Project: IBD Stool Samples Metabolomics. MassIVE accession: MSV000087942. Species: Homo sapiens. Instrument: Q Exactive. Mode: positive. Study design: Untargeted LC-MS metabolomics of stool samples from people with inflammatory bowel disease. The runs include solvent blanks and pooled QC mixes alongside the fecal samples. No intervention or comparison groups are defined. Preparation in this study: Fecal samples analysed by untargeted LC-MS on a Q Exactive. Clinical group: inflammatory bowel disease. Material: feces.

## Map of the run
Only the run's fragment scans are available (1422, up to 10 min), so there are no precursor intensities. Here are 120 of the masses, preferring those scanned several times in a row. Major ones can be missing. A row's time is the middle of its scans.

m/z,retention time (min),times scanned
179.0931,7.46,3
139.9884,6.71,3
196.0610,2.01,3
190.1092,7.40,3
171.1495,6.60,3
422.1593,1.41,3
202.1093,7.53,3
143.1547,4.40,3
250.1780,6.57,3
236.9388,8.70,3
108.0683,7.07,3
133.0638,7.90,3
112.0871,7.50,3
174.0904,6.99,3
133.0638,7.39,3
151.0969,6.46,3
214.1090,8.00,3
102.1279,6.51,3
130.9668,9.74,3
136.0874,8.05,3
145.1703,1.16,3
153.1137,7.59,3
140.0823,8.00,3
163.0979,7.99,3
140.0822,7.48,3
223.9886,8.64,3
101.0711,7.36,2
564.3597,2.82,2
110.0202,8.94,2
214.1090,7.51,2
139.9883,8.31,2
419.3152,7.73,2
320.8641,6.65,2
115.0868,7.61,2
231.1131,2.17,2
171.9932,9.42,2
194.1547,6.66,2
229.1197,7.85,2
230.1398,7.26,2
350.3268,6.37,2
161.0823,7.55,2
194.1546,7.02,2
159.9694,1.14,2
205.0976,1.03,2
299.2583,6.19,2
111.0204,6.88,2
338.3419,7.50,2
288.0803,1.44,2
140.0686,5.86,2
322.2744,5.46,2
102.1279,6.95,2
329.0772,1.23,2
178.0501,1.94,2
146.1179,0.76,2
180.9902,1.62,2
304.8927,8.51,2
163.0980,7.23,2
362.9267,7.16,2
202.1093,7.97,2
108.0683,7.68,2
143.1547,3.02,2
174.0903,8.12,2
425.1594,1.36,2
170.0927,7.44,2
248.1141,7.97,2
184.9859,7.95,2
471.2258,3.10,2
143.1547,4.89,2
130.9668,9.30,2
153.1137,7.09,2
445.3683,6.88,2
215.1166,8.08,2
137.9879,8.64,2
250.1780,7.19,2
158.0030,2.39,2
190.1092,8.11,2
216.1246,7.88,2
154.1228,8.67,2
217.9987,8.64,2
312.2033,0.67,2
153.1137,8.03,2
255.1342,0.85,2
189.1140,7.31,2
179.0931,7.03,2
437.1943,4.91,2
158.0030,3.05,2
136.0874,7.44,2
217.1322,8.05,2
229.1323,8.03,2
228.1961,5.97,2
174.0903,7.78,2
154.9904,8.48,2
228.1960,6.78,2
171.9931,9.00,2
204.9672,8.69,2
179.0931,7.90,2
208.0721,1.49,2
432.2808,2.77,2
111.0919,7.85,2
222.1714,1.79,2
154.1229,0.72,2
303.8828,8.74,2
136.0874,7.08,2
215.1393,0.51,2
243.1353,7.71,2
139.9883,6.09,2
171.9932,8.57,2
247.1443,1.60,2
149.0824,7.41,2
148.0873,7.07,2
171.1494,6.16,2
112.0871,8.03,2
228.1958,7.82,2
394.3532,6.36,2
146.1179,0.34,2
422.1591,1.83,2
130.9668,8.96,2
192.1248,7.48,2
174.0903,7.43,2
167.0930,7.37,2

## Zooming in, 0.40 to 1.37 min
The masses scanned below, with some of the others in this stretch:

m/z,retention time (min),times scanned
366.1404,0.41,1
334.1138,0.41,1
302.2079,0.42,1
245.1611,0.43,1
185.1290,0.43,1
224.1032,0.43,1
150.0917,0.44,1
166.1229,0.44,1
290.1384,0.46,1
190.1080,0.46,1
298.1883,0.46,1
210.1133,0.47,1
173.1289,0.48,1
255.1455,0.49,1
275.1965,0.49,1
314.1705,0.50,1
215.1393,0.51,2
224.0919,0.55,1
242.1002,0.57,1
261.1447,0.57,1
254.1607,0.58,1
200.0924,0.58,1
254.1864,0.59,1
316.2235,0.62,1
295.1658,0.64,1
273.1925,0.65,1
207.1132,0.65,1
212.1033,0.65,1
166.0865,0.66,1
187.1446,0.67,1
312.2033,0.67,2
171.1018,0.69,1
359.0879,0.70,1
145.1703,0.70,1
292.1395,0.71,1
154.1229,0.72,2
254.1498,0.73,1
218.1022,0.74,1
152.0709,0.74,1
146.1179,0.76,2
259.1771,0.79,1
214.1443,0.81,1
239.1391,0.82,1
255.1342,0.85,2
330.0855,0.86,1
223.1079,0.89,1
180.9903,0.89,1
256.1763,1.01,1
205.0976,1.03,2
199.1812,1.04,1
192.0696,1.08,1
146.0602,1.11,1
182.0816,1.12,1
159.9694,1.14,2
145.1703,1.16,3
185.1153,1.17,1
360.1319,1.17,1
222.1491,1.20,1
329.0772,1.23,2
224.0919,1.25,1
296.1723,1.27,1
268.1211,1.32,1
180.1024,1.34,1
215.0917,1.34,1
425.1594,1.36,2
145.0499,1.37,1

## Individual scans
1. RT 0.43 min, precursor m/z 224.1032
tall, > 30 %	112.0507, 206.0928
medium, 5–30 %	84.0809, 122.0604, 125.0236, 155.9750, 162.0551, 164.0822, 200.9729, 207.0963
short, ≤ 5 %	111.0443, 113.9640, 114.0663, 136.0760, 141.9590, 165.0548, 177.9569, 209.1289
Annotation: Composition C10H14N3O3+; not identified further. Confidence 0.97.
Fragment ions:
- m/z 84.0809 C5H10N+ loss of C5H4N2O3
- m/z 112.0507 C4H6N3O+ loss of C6H8O2
- m/z 114.0663 C4H8N3O+ loss of C6H6O2
- m/z 122.0604 C7H8NO+ loss of C3H6N2O2
- m/z 125.0236 C6H5O3+ loss of C4H9N3
- m/z 162.0551 C9H8NO2+ loss of CH6N2O
- m/z 164.0822 C8H10N3O+ loss of C2H4O2
- m/z 165.0548 C9H9O3+ loss of CH5N3
- m/z 206.0928 C10H12N3O2+ loss of H2O

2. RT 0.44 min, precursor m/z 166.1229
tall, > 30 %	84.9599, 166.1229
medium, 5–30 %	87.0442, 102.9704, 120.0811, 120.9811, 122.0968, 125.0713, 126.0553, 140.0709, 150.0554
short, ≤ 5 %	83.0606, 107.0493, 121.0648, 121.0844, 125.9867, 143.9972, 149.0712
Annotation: Composition C10H16NO+; not identified further. This scan alone may not settle the call. Some main peaks are unassigned, so the spectrum may be mixed.

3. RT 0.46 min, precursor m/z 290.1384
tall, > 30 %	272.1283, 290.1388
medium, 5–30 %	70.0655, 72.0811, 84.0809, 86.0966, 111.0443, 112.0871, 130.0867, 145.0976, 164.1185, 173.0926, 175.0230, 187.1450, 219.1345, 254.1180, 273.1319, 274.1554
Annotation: Likely formula C16H19NO4 ([M+H]+, ion C16H20NO4+). Confidence 0.89.
Fragment ions:
- m/z 70.0655 C4H8N+
- m/z 72.0811 C4H10N+
- m/z 84.0809 C5H10N+
- m/z 86.0966 C5H12N+
- m/z 111.0443 C6H7O2+ loss of C10H13NO2
- m/z 130.0867 C6H12NO2+ loss of C10H8O2
- m/z 254.1180 C16H16NO2+ loss of 2 H2O
- m/z 272.1283 C16H18NO3+ loss of H2O
- m/z 290.1388 C16H20NO4+ (precursor)

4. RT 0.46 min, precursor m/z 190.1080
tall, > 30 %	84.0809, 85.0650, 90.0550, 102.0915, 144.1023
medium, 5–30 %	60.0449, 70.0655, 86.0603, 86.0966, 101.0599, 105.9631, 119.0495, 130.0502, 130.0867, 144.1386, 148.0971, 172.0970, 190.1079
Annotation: Composition C8H16NO4+; not identified further. Confidence 1.00. Class: Carboxylic acids and derivatives.
Fragment ions:
- m/z 60.0449 C2H6NO+ loss of C6H10O3
- m/z 70.0655 C4H8N+ loss of C4H8O4
- m/z 84.0809 C5H10N+ loss of C3H6O4
- m/z 85.0650 C5H9O+ loss of C3H7NO3
- m/z 86.0603 C4H8NO+ loss of C4H8O3
- m/z 86.0966 C5H12N+ loss of C3H4O4
- m/z 90.0550 C3H8NO2+ loss of C5H8O2
- m/z 101.0599 C5H9O2+ loss of C3H7NO2
- m/z 102.0915 C5H12NO+ loss of C3H4O3
- m/z 119.0495 C8H7O+
- m/z 130.0502 C5H8NO3+ loss of C3H8O
- m/z 130.0867 C6H12NO2+ loss of C2H4O2
- m/z 144.1023 C7H14NO2+ loss of CH2O2
- m/z 148.0971 C6H14NO3+ loss of C2H2O
- m/z 172.0970 C8H14NO3+ loss of H2O
- m/z 190.1079 C8H16NO4+ (precursor)

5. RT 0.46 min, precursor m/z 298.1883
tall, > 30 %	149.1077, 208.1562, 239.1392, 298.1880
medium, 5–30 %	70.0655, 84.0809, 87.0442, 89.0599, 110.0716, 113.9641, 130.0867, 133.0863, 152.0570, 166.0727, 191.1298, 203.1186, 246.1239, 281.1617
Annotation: Losses from the precursor: NH3 to 281.1617. Candidate ion formulas, none certain: C13H24N5O3+, score 0.61. The first would be C13H23N5O3 as [M+H]+. Assuming C13H24N5O3+: peaks explained: 281.1617 C13H21N4O3+, 239.1392 C12H19N2O3+, 208.1562 C10H18N5+, 203.1186 C12H15N2O+, 191.1298 C10H15N4+, 166.0727 C6H8N5O+, 152.0570 C5H6N5O+, 149.1077 C9H13N2+, 130.0867 C6H12NO2+, 110.0716 C5H8N3+, 87.0442 C4H7O2+, 84.0809 C5H10N+, 70.0655 C4H8N+.

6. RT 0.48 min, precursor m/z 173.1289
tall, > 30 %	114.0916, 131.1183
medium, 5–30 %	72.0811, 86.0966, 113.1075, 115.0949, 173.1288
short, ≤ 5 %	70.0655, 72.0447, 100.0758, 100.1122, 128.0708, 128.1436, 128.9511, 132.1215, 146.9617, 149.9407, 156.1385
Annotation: Composition C8H17N2O2+; not identified further. Confidence 1.00. Class: Carboxylic acids and derivatives. Possibly formed in the source.
Fragment ions:
- m/z 72.0811 C4H10N+ loss of C4H7NO2
- m/z 86.0966 C5H12N+ loss of C3H5NO2
- m/z 113.1075 C6H13N2+ loss of C2H4O2
- m/z 114.0916 C6H12NO+ loss of C2H5NO
- m/z 131.1183 C6H15N2O+ loss of C2H2O
- m/z 173.1288 C8H17N2O2+ (precursor)

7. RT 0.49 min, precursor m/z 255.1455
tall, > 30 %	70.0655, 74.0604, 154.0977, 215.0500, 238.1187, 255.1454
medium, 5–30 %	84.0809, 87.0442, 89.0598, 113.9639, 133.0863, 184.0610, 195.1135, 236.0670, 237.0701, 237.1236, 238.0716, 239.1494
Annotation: Tentative composition C11H19N4O3+. Confidence 0.80.
Fragment ions:
- m/z 70.0655 C4H8N+ loss of C7H11N3O3
- m/z 74.0604 C3H8NO+ loss of C8H11N3O2
- m/z 84.0809 C5H10N+ loss of C6H9N3O3
- m/z 87.0442 C4H7O2+ loss of C7H12N4O
- m/z 154.0977 C7H12N3O+ loss of C4H7NO2
- m/z 195.1135 C10H15N2O2+ loss of CH4N2O
- m/z 238.1187 C11H16N3O3+ loss of NH3
- m/z 255.1454 C11H19N4O3+ (precursor)

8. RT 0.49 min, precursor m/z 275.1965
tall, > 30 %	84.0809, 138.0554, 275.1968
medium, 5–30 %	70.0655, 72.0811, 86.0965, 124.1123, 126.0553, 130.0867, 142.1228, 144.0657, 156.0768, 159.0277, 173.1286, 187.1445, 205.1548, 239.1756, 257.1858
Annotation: Likely formula C13H26N2O4 ([M+H]+, ion C13H27N2O4+). Confidence 0.90. Class: Carboxylic acids and derivatives.
Fragment ions:
- m/z 70.0655 C4H8N+
- m/z 72.0811 C4H10N+
- m/z 84.0809 C5H10N+ loss of C8H17NO4
- m/z 86.0965 C5H12N+ loss of C8H15NO4
- m/z 124.1123 C8H14N+ loss of C5H13NO4
- m/z 126.0553 C6H8NO2+
- m/z 130.0867 C6H12NO2+ loss of C7H15NO2
- m/z 138.0554 C7H8NO2+
- m/z 142.1228 C8H16NO+ loss of C5H11NO3
- m/z 144.0657 C6H10NO3+ loss of C7H17NO
- m/z 173.1286 C8H17N2O2+ loss of C5H10O2
- m/z 187.1445 C9H19N2O2+ loss of C4H8O2
- m/z 205.1548 C9H21N2O3+ loss of C4H6O
- m/z 239.1756 C13H23N2O2+ loss of 2 H2O
- m/z 257.1858 C13H25N2O3+ loss of H2O
- m/z 275.1968 C13H27N2O4+ (precursor)

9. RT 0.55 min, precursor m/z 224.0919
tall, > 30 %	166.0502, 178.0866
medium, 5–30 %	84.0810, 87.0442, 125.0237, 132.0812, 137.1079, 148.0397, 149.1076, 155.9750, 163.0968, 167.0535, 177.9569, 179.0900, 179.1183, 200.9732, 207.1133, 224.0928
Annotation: Likely formula C11H13NO4 ([M+H]+, ion C11H14NO4+). Confidence 0.90.
Fragment ions:
- m/z 84.0810 C5H10N+ loss of C6H4O4
- m/z 87.0442 C4H7O2+ loss of C7H7NO2
- m/z 125.0237 C6H5O3+ loss of C5H9NO
- m/z 132.0812 C9H10N+ loss of C2H4O4
- m/z 148.0397 C8H6NO2+ loss of C3H8O2
- m/z 166.0502 C8H8NO3+ loss of C3H6O
- m/z 178.0866 C10H12NO2+ loss of CH2O2
- m/z 224.0928 C11H14NO4+ (precursor)

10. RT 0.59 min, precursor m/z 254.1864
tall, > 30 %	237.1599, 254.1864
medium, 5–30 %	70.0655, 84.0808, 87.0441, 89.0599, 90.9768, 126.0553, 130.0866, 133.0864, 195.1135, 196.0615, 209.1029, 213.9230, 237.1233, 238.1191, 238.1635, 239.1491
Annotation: Tentative composition C13H24N3O2+. Confidence 0.80.
Fragment ions:
- m/z 70.0655 C4H8N+ loss of C9H16N2O2
- m/z 84.0808 C5H10N+ loss of C8H14N2O2
- m/z 87.0441 C4H7O2+ loss of C9H17N3
- m/z 126.0553 C6H8NO2+ loss of C7H16N2
- m/z 130.0866 C6H12NO2+ loss of C7H12N2
- m/z 195.1135 C10H15N2O2+ loss of C3H9N
- m/z 237.1599 C13H21N2O2+ loss of NH3
- m/z 254.1864 C13H24N3O2+ (precursor)

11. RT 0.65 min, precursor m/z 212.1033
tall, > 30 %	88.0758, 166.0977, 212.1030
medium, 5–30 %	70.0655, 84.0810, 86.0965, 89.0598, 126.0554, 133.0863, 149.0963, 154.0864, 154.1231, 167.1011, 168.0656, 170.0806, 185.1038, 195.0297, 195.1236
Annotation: Likely formula C9H13N3O3 ([M+H]+, ion C9H14N3O3+). Confidence 0.80.
Fragment ions:
- m/z 70.0655 C4H8N+ loss of C5H6N2O3
- m/z 84.0810 C5H10N+ loss of C4H4N2O3
- m/z 86.0965 C5H12N+ loss of C4H2N2O3
- m/z 88.0758 C4H10NO+ loss of C5H4N2O2
- m/z 89.0598 C4H9O2+ loss of C5H5N3O
- m/z 126.0554 C6H8NO2+ loss of C3H6N2O
- m/z 154.0864 C8H12NO2+ loss of CH2N2O
- m/z 166.0977 C8H12N3O+ loss of CH2O2
- m/z 168.0656 C8H10NO3+ loss of CH4N2
- m/z 170.0806 C8H12NO3+ loss of CH2N2
- m/z 212.1030 C9H14N3O3+ (precursor)

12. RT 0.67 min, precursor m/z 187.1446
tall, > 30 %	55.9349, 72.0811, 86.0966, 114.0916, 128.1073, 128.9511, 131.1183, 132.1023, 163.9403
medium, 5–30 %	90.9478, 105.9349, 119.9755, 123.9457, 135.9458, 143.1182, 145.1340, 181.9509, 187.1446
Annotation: Likely formula C9H18N2O2 ([M+H]+, ion C9H19N2O2+). Confidence 0.95. Class: Carboxylic acids and derivatives.
Structure candidates for C9H18N2O2 [M+H]+, most likely first:
- N-(4-acetamidobutyl)propanamide, CCC(=O)NCCCCNC(C)=O (in silico): 0.21
- other: 0.79
Fragment ions:
- m/z 72.0811 C4H10N+ loss of C5H9NO2
- m/z 86.0966 C5H12N+ loss of C4H7NO2
- m/z 114.0916 C6H12NO+ loss of C3H7NO
- m/z 128.1073 C7H14NO+ loss of C2H5NO
- m/z 131.1183 C6H15N2O+ loss of C3H4O
- m/z 132.1023 C6H14NO2+ loss of C3H5N
- m/z 143.1182 C7H15N2O+ loss of C2H4O
- m/z 145.1340 C7H17N2O+ loss of C2H2O
- m/z 187.1446 C9H19N2O2+ (precursor)

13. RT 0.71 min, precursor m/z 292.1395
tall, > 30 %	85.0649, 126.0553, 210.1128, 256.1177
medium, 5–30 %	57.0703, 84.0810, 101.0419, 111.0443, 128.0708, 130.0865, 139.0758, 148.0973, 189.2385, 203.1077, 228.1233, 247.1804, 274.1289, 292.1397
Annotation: Likely formula C12H21NO7 ([M+H]+, ion C12H22NO7+). Confidence 0.90.
Fragment ions:
- m/z 57.0703 C4H9+
- m/z 84.0810 C5H10N+
- m/z 85.0649 C5H9O+
- m/z 111.0443 C6H7O2+ loss of C6H15NO5
- m/z 126.0553 C6H8NO2+ loss of C6H14O5
- m/z 128.0708 C6H10NO2+ loss of C6H12O5
- m/z 130.0865 C6H12NO2+ loss of C6H10O5
- m/z 139.0758 C8H11O2+ loss of C4H11NO5
- m/z 148.0973 C6H14NO3+ loss of C6H8O4
- m/z 210.1128 C11H16NO3+
- m/z 228.1233 C11H18NO4+ loss of CH2O2 + H2O
- m/z 256.1177 C12H18NO5+ loss of 2 H2O
- m/z 274.1289 C12H20NO6+ loss of H2O
- m/z 292.1397 C12H22NO7+ (precursor)

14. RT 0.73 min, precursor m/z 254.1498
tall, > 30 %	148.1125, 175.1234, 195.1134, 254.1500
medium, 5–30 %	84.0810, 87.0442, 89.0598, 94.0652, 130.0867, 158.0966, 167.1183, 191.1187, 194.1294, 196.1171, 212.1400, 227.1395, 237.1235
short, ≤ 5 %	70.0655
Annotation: Tentative composition C12H20N3O3+. Confidence 0.72.
Fragment ions:
- m/z 70.0655 C4H8N+ loss of C8H12N2O3
- m/z 84.0810 C5H10N+ loss of C7H10N2O3
- m/z 87.0442 C4H7O2+ loss of C8H13N3O
- m/z 94.0652 C6H8N+ loss of C6H12N2O3
- m/z 130.0867 C6H12NO2+ loss of C6H8N2O
- m/z 148.1125 C10H14N+ loss of C2H6N2O3
- m/z 158.0966 C11H12N+
- m/z 167.1183 C9H15N2O+ loss of C3H5NO2
- m/z 175.1234 C11H15N2+ loss of CH5NO3
- m/z 191.1187 C11H15N2O+ loss of CH5NO2
- m/z 194.1294 C10H16N3O+ loss of C2H4O2
- m/z 195.1134 C10H15N2O2+ loss of C2H5NO
- m/z 212.1400 C10H18N3O2+ loss of C2H2O
- m/z 227.1395 C11H19N2O3+ loss of HCN
- m/z 237.1235 C12H17N2O3+ loss of NH3
- m/z 254.1500 C12H20N3O3+ (precursor)

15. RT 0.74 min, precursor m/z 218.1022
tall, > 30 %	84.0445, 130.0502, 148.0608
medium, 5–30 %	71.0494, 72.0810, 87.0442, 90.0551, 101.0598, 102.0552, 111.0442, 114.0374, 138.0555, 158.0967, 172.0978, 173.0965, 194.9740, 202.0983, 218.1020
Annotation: Likely formula C9H15NO5 ([M+H]+, ion C9H16NO5+). Confidence 0.94.
Structure candidates for C9H15NO5 [M+H]+, most likely first:
- 2-(butanoylamino)pentanedioic acid, CCCC(=O)NC(CCC(=O)O)C(=O)O: 0.41
- other: 0.59
Fragment ions:
- m/z 71.0494 C4H7O+ loss of C5H9NO4
- m/z 72.0810 C4H10N+ loss of C5H6O5
- m/z 84.0445 C4H6NO+ loss of C5H10O4
- m/z 87.0442 C4H7O2+ loss of C5H9NO3
- m/z 90.0551 C3H8NO2+ loss of C6H8O3
- m/z 101.0598 C5H9O2+ loss of C4H7NO3
- m/z 102.0552 C4H8NO2+ loss of C5H8O3
- m/z 111.0442 C6H7O2+ loss of C3H9NO3
- m/z 130.0502 C5H8NO3+ loss of C4H8O2
- m/z 138.0555 C7H8NO2+
- m/z 148.0608 C5H10NO4+ loss of C4H6O
- m/z 172.0978 C8H14NO3+ loss of CH2O2
- m/z 218.1020 C9H16NO5+ (precursor)

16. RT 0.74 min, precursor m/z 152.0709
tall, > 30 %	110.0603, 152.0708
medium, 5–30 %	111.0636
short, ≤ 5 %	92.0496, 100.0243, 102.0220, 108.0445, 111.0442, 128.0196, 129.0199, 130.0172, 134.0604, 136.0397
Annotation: Composition C8H10NO2+; not identified further. Confidence 1.00. Class: Phenols.
Fragment ions:
- m/z 110.0603 C6H8NO+ loss of C2H2O
- m/z 152.0708 C8H10NO2+ (precursor)

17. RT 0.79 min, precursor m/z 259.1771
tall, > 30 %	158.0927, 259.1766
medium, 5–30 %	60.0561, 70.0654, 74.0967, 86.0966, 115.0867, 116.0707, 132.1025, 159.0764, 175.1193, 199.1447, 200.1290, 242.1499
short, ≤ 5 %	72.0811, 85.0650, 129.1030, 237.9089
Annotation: Formula C11H22N4O3, ion [M+H]+. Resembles Arg-C5:0 (CCCCC(=O)NC(CCCNC(=N)N)C(=O)O) but not peak for peak; possibly an isomer.
Fragment ions:
- m/z 70.0654 C4H8N+ loss of C7H15N3O3
- m/z 72.0811 C4H10N+ loss of C7H13N3O3
- m/z 85.0650 C5H9O+ loss of C6H14N4O2
- m/z 86.0966 C5H12N+ loss of C6H11N3O3
- m/z 115.0867 C5H11N2O+ loss of C6H12N2O2
- m/z 116.0707 C5H10NO2+ loss of C6H13N3O
- m/z 158.0927 C6H12N3O2+ loss of C5H11NO
- m/z 159.0764 C6H11N2O3+ loss of C5H12N2
- m/z 175.1193 C6H15N4O2+ loss of C5H8O
- m/z 199.1447 C10H19N2O2+ loss of CH4N2O
- m/z 200.1290 C10H18NO3+ loss of CH5N3
- m/z 242.1499 C11H20N3O3+ loss of NH3
- m/z 259.1766 C11H23N4O3+ (precursor)

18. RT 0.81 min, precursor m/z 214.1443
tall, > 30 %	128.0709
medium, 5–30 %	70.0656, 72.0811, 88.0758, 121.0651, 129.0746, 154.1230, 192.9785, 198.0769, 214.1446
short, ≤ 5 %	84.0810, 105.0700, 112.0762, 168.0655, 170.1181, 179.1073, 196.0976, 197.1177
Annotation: Composition C11H20NO3+; not identified further. Confidence 0.91.
Fragment ions:
- m/z 70.0656 C4H8N+ loss of C7H12O3
- m/z 72.0811 C4H10N+ loss of C7H10O3
- m/z 84.0810 C5H10N+ loss of C6H10O3
- m/z 88.0758 C4H10NO+ loss of C7H10O2
- m/z 105.0700 C8H9+
- m/z 121.0651 C8H9O+
- m/z 128.0709 C6H10NO2+ loss of C5H10O
- m/z 154.1230 C9H16NO+ loss of C2H4O2
- m/z 170.1181 C9H16NO2+ loss of C2H4O
- m/z 179.1073 C11H15O2+ loss of H2O + NH3
- m/z 197.1177 C11H17O3+ loss of NH3
- m/z 214.1446 C11H20NO3+ (precursor)

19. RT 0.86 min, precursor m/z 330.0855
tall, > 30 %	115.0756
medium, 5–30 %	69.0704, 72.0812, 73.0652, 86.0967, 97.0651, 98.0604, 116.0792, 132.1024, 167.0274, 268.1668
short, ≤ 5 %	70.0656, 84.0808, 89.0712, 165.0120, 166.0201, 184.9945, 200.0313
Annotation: Fragments with one fitting formula: 132.1024 C6H14NO2+, 115.0756 C6H11O2+, 98.0604 C5H8NO+, 97.0651 C6H9O+, 86.0967 C5H12N+, 73.0652 C4H9O+, 72.0812 C4H10N+, 69.0704 C5H9+.

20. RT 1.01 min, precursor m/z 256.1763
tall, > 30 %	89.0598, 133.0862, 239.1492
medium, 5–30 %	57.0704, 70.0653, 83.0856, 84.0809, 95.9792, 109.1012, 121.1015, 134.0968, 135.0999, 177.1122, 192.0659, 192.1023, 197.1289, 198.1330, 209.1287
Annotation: Composition C10H26NO6+; not identified further. Confidence 1.00.
Fragment ions:
- m/z 57.0704 C4H9+
- m/z 83.0856 C6H11+
- m/z 89.0598 C4H9O2+
- m/z 109.1012 C8H13+
- m/z 121.1015 C9H13+
- m/z 133.0862 C6H13O3+
- m/z 177.1122 C8H17O4+
- m/z 239.1492 C10H23O6+ loss of NH3

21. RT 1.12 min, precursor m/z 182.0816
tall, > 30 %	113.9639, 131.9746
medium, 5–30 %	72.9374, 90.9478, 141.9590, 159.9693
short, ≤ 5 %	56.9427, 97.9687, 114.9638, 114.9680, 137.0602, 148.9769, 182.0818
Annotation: Tentative composition C9H12NO3+. This ion alone may not settle the call. Some main peaks are unassigned, so the spectrum may be mixed.

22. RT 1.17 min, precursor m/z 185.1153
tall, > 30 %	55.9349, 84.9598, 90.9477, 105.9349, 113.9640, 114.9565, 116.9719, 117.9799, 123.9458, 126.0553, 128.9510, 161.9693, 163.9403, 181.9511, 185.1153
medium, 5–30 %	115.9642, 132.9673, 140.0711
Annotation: Tentative composition C8H18NaO3+. This ion alone may not settle the call. Some main peaks are unassigned, so the spectrum may be mixed.

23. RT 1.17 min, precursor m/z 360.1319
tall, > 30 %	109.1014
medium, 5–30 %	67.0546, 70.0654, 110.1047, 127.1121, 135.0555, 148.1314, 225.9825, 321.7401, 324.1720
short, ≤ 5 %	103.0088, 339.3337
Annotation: Fragments with one fitting formula: 127.1121 C8H15O+, 109.1014 C8H13+, 70.0654 C4H8N+, 67.0546 C5H7+.

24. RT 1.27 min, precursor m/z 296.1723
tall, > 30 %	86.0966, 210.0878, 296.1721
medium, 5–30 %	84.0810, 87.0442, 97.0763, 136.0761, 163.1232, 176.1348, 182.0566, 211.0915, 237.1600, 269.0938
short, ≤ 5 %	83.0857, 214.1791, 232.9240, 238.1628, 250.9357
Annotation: Fragments with one fitting formula: 163.1232 C10H15N2+, 136.0761 C8H10NO+, 97.0763 C5H9N2+, 87.0442 C4H7O2+, 86.0966 C5H12N+, 84.0810 C5H10N+, 83.0857 C6H11+. Commonly read as 86.0966 (leucine or isoleucine immonium), 84.0810 (lysine or pipecolate immonium), though other structures fit. Candidate ion formulas, none certain: C13H22N5O3+, score 0.11.

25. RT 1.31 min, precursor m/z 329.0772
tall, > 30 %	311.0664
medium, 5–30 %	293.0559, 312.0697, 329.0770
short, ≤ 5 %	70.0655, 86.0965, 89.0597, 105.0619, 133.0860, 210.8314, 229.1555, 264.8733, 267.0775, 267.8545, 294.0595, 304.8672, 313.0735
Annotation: Likely formula C16H12N2O6 ([M+H]+, ion C16H13N2O6+). Confidence 0.94.
Structure candidates for C16H12N2O6 [M+H]+, most likely first:
- Actinocin, Cc1c2oc3c(C)ccc(C(=O)O)c3nc-2c(C(=O)O)c(N)c1=O: 0.16
- O=C(O)c1cccc(N=CC=Nc2cccc(C(=O)O)c2O)c1O: 0.10
- O=C(O)c1cc(N=CC=Nc2ccc(O)c(C(=O)O)c2)ccc1O: 0.05
- O=C(O)c1ccc(N=CC=Nc2ccc(C(=O)O)c(O)c2)cc1O: 0.04
- other: 0.65
Fragment ions:
- m/z 293.0559 C16H9N2O4+ loss of 2 H2O
- m/z 311.0664 C16H11N2O5+ loss of H2O
- m/z 329.0770 C16H13N2O6+ (precursor)

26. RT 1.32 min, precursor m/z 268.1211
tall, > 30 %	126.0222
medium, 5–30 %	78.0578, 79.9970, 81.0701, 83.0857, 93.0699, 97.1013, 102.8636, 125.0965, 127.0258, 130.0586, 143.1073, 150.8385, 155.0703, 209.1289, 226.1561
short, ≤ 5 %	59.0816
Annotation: Fragments with one fitting formula: 143.1073 C8H15O2+, 125.0965 C8H13O+, 97.1013 C7H13+, 93.0699 C7H9+, 83.0857 C6H11+, 81.0701 C6H9+. Candidate ion formulas, none certain: C12H19N3O2P+, score 0.11.

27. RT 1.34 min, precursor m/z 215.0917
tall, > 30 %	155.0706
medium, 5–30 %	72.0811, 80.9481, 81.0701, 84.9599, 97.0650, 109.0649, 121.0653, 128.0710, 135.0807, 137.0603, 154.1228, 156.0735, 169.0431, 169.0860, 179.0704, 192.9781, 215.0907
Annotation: Likely formula C10H14O5 ([M+H]+, ion C10H15O5+). Confidence 0.90.
Fragment ions:
- m/z 81.0701 C6H9+ loss of C4H6O5
- m/z 97.0650 C6H9O+ loss of C4H6O4
- m/z 109.0649 C7H9O+ loss of C3H6O4
- m/z 121.0653 C8H9O+ loss of C2H6O4
- m/z 135.0807 C9H11O+ loss of CH4O4
- m/z 137.0603 C8H9O2+ loss of C2H6O3
- m/z 155.0706 C8H11O3+ loss of C2H4O2
- m/z 169.0860 C9H13O3+ loss of CH2O2
- m/z 179.0704 C10H11O3+ loss of 2 H2O
- m/z 215.0907 C10H15O5+ (precursor)

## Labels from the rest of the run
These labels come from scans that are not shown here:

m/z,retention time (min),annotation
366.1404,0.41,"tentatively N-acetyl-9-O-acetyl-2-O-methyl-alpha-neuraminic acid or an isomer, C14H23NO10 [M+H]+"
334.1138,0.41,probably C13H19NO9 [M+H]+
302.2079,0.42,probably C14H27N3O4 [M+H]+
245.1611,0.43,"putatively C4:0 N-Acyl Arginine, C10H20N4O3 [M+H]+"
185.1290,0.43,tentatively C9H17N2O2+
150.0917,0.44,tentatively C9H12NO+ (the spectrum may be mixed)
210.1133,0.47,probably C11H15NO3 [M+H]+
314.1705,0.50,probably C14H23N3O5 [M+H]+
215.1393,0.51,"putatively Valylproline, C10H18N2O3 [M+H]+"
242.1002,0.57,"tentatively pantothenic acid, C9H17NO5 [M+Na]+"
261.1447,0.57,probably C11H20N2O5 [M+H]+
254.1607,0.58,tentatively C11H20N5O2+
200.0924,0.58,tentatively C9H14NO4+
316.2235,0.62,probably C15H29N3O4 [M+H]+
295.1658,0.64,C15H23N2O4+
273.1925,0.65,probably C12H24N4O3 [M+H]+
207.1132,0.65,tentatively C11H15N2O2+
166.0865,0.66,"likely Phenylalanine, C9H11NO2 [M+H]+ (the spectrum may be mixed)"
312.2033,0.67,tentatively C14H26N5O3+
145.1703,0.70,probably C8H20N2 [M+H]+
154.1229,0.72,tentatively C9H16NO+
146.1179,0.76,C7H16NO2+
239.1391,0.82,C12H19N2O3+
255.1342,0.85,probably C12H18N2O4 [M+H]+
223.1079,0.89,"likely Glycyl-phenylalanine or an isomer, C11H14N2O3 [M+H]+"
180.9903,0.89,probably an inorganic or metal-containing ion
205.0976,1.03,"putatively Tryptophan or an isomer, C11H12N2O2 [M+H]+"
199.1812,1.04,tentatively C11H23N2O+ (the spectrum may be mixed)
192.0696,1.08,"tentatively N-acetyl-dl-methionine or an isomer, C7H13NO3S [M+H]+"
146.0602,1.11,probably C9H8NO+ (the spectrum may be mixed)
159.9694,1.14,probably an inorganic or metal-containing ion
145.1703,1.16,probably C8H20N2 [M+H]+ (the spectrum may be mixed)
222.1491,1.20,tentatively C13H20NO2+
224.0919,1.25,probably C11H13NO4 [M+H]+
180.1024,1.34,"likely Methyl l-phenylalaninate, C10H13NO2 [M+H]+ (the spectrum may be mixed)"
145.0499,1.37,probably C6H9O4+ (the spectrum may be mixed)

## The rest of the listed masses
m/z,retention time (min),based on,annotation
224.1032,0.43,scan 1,C10H14N3O3+
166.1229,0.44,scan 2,probably C10H16NO+ (the spectrum may be mixed)
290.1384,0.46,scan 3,probably C16H19NO4 [M+H]+
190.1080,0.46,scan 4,C8H16NO4+
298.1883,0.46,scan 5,unassigned
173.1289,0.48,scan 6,C8H17N2O2+
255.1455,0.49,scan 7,tentatively C11H19N4O3+
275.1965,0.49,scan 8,probably C13H26N2O4 [M+H]+
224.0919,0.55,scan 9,probably C11H13NO4 [M+H]+
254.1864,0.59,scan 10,tentatively C13H24N3O2+
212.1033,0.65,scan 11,probably C9H13N3O3 [M+H]+
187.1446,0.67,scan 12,probably C9H18N2O2 [M+H]+
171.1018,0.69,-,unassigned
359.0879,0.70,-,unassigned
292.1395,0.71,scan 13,probably C12H21NO7 [M+H]+
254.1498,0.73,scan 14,tentatively C12H20N3O3+
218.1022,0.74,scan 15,probably C9H15NO5 [M+H]+
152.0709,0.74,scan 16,C8H10NO2+
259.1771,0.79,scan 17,"tentatively Arg-C5:0 or an isomer, C11H22N4O3 [M+H]+"
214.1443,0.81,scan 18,C11H20NO3+
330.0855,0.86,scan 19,unassigned
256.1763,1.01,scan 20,C10H26NO6+
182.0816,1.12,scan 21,tentatively C9H12NO3+ (the spectrum may be mixed)
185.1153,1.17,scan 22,tentatively C8H18NaO3+ (the spectrum may be mixed)
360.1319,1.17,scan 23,unassigned
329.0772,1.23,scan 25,probably C16H12N2O6 [M+H]+
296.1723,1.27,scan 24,unassigned
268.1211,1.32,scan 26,unassigned
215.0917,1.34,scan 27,probably C10H14O5 [M+H]+
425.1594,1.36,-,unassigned